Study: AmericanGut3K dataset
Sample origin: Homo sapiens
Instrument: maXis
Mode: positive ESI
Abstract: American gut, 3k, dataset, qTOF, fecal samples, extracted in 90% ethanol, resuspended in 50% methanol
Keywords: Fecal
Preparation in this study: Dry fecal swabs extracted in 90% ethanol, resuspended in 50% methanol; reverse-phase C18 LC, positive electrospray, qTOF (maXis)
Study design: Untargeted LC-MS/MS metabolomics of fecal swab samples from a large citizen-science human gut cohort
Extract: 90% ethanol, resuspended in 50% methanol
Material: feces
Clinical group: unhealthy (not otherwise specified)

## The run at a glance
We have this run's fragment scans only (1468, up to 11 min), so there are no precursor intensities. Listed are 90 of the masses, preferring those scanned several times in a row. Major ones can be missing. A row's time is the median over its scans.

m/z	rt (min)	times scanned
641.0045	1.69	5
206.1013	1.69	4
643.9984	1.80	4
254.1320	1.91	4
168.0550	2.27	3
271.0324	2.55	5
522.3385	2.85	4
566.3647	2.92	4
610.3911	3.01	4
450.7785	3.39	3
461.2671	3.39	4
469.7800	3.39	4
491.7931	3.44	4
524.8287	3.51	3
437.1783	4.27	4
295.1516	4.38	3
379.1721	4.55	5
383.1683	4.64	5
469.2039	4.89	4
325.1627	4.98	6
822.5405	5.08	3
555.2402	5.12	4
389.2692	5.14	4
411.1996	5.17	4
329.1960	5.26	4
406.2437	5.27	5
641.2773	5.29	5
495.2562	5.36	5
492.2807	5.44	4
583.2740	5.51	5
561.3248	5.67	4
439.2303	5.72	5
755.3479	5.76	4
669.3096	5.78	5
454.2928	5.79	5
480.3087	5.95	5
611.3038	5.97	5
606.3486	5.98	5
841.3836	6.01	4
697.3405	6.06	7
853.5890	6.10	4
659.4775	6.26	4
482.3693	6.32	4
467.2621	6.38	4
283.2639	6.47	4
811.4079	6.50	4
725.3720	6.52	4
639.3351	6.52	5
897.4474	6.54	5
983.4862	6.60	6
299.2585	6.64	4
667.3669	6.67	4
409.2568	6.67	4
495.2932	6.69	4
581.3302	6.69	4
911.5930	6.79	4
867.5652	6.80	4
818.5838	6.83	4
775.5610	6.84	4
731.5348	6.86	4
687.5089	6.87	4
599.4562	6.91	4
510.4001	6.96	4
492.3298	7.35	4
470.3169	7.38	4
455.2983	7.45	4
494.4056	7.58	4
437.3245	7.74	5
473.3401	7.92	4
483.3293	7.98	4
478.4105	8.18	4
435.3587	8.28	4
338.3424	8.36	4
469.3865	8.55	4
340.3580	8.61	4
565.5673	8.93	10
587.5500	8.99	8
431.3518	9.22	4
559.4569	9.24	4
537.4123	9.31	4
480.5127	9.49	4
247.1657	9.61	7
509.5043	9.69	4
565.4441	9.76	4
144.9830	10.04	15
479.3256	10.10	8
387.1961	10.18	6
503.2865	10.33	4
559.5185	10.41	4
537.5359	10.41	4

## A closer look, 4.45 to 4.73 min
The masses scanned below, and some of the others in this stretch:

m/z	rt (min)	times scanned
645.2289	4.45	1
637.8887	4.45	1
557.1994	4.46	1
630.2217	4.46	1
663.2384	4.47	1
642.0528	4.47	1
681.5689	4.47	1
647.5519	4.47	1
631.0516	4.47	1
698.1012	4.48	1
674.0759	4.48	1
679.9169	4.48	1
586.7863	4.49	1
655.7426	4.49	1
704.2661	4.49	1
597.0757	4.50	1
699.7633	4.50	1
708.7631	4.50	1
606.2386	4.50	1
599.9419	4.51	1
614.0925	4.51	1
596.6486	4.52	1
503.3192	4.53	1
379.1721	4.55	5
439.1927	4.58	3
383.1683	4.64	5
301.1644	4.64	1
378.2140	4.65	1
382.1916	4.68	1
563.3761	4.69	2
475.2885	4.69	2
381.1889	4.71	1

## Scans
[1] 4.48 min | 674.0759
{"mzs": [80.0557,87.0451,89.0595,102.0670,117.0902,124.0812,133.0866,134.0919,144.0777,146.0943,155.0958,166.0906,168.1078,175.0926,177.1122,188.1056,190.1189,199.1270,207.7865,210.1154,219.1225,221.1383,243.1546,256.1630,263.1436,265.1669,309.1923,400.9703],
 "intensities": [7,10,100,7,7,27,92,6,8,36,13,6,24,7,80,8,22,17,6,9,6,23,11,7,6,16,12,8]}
By mass alone: 89.0595 C4H9O2+.

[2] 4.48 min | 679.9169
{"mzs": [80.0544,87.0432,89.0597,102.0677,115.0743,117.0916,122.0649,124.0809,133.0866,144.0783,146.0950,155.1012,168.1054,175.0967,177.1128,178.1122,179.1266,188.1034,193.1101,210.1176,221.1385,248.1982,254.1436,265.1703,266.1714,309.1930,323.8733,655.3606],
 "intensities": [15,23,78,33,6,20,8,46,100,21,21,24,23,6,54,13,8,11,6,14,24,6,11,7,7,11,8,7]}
By mass alone: 117.0916 C6H13O2+, 89.0597 C4H9O2+, 87.0432 C4H7O2+.

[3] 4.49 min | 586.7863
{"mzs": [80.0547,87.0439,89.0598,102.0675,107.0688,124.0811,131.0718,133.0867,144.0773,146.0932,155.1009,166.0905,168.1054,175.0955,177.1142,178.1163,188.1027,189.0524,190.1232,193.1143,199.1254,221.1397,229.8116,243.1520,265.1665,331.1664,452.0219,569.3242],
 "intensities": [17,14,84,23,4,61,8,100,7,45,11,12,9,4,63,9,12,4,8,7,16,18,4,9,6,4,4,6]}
By mass alone: 89.0598 C4H9O2+, 87.0439 C4H7O2+.

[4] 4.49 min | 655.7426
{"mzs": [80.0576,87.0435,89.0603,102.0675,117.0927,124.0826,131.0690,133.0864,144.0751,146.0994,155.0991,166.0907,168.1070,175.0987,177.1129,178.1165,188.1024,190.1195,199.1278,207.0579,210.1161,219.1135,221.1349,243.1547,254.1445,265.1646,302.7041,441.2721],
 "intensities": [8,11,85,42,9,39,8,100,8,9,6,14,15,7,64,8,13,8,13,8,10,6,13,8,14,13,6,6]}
By mass alone: 89.0603 C4H9O2+, 87.0435 C4H7O2+.

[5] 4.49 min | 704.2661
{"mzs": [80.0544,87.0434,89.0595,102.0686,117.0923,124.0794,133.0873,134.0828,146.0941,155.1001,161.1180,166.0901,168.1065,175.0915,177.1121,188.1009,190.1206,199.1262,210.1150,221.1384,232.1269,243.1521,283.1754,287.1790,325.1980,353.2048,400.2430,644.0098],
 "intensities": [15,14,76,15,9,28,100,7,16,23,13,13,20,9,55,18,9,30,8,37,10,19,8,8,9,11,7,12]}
By mass alone: 89.0595 C4H9O2+, 87.0434 C4H7O2+.

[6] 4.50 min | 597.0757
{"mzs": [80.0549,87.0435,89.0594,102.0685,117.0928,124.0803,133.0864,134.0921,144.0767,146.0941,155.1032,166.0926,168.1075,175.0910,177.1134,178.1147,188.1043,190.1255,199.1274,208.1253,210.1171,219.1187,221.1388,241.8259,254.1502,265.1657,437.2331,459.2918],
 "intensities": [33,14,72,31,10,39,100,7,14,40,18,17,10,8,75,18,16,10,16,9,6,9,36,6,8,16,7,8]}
By mass alone: 89.0594 C4H9O2+, 87.0435 C4H7O2+.

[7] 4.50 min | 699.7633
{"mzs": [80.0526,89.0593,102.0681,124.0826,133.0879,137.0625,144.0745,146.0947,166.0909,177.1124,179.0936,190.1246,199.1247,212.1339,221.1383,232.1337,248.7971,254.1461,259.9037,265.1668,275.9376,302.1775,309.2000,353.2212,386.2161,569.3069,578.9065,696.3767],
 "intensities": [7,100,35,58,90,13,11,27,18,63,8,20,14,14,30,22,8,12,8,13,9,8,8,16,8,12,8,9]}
By mass alone: 89.0593 C4H9O2+.

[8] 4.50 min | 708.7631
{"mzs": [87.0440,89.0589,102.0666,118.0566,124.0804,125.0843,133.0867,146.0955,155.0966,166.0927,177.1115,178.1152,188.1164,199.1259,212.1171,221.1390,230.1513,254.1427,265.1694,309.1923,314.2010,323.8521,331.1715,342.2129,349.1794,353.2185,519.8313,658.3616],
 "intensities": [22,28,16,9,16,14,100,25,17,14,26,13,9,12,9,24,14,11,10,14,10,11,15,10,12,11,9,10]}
By mass alone: 146.0955 C10H12N+, 89.0589 C4H9O2+, 87.0440 C4H7O2+.

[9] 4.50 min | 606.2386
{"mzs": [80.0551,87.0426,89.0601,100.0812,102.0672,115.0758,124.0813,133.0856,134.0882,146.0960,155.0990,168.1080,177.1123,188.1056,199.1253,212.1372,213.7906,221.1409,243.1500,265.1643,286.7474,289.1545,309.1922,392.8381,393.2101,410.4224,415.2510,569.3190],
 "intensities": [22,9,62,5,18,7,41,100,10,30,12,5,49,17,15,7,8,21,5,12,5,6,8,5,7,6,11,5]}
By mass alone: 146.0960 C10H12N+, 115.0758 C6H11O2+, 89.0601 C4H9O2+.

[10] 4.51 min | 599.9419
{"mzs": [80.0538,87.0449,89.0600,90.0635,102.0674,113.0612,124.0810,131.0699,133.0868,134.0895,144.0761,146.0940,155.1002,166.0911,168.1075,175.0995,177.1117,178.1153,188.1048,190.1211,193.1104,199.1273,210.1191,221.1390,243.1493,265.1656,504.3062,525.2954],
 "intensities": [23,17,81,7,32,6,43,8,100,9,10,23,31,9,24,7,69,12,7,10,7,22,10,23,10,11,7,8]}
By mass alone: 144.0761 C5H10N3O2+, 89.0600 C4H9O2+, 87.0449 C4H7O2+.

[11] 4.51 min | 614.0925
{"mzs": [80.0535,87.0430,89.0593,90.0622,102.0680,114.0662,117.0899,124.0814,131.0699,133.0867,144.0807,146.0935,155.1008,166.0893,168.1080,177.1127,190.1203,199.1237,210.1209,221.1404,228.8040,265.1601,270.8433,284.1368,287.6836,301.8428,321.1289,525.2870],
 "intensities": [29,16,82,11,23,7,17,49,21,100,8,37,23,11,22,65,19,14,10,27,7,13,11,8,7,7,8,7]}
By mass alone: 144.0807 C10H10N+, 89.0593 C4H9O2+, 87.0430 C4H7O2+.

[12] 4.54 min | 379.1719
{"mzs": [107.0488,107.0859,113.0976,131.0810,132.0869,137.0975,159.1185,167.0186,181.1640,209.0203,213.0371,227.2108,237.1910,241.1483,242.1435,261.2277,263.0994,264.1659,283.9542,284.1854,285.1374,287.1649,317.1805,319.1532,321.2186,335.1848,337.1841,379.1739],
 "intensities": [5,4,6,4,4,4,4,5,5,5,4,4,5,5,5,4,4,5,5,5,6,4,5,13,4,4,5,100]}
Best ion formula, uncertain: C18H28NaO7+. This scan alone may not settle the call.

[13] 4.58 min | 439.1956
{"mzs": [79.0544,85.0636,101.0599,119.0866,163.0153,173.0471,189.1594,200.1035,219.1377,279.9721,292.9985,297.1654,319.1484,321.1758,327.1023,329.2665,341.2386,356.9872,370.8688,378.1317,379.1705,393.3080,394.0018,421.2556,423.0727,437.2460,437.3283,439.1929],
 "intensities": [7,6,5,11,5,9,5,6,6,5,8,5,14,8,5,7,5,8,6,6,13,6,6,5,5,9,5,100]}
Best ion formula, uncertain: C20H32NaO9+. This scan alone may not settle the call.

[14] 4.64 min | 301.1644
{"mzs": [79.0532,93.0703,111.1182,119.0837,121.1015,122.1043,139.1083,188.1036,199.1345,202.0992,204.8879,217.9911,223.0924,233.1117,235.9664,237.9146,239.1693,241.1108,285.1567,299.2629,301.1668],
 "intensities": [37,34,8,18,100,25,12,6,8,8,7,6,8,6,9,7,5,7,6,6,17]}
C15H25O6+; most likely C15H24O6 as [M+H]+. No structure assigned. This scan alone may not settle the call. (p = 0.76).
Fragment ions:
79.0532 C6H7+
93.0703 C7H9+
121.1015 C9H13+
301.1668 C15H25O6+ (precursor)

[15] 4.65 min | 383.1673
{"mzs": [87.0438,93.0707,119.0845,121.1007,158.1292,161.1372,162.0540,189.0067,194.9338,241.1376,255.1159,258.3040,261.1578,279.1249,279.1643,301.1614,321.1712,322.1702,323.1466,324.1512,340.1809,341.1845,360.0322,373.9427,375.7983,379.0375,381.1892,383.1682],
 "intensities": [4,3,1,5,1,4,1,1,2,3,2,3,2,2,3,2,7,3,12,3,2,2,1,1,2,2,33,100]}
Best ion formula, uncertain: C17H28NaO8+. This scan alone may not settle the call.

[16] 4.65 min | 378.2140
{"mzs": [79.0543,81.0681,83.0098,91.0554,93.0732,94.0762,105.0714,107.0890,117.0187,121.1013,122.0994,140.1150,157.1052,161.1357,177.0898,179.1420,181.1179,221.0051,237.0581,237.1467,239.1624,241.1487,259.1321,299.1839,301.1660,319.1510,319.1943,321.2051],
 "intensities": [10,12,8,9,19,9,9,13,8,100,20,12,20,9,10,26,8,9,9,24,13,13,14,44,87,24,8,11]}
Best ion formula, uncertain: C17H32NO8+. This scan alone may not settle the call. (p = 0.80).
Fragment ions:
79.0543 C6H7+
117.0187 C4H5O4+
121.1013 C9H13+
177.0898 C11H13O2+
179.1420 C12H19O+
237.1467 C14H21O3+
239.1624 C14H23O3+
259.1321 C16H19O3+
299.1839 C16H27O5+

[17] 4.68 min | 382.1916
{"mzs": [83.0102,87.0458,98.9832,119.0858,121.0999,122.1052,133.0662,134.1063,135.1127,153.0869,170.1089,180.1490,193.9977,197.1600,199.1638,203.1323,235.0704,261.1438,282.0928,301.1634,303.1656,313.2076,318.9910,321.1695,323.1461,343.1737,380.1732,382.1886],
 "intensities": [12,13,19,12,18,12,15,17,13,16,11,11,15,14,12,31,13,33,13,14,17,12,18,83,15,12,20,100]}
Best ion formula, uncertain: C22H25FN3O2+. This scan alone may not settle the call.

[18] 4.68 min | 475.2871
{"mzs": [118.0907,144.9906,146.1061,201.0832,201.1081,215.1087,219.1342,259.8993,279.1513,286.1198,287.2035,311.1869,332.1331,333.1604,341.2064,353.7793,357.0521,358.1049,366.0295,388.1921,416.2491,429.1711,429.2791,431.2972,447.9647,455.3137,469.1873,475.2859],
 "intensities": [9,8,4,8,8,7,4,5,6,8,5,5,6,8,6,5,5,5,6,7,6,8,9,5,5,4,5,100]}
Best ion formula, uncertain: C28H43O4S+. This scan alone may not settle the call.

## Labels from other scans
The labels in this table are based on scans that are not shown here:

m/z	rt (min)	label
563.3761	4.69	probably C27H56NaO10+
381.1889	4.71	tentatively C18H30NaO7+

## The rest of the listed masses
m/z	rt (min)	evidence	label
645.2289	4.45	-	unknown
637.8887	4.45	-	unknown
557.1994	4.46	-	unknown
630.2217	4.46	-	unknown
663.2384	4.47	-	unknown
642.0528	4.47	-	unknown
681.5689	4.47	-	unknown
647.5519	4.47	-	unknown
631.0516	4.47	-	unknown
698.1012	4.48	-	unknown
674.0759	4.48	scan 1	unknown
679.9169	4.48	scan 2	unknown
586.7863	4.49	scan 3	unknown
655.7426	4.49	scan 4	unknown
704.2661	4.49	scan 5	unknown
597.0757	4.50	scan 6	unknown
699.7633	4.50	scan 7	unknown
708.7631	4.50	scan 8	unknown
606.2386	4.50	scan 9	unknown
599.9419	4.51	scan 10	unknown
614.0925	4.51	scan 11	unknown
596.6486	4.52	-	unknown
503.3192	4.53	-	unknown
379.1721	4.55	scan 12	tentatively C18H28NaO7+
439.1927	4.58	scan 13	tentatively C20H32NaO9+
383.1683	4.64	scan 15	tentatively C17H28NaO8+
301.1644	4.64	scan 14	probably C15H24O6 [M+H]+
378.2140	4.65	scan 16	tentatively C17H32NO8+
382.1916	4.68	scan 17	tentatively C22H25FN3O2+
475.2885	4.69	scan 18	tentatively C28H43O4S+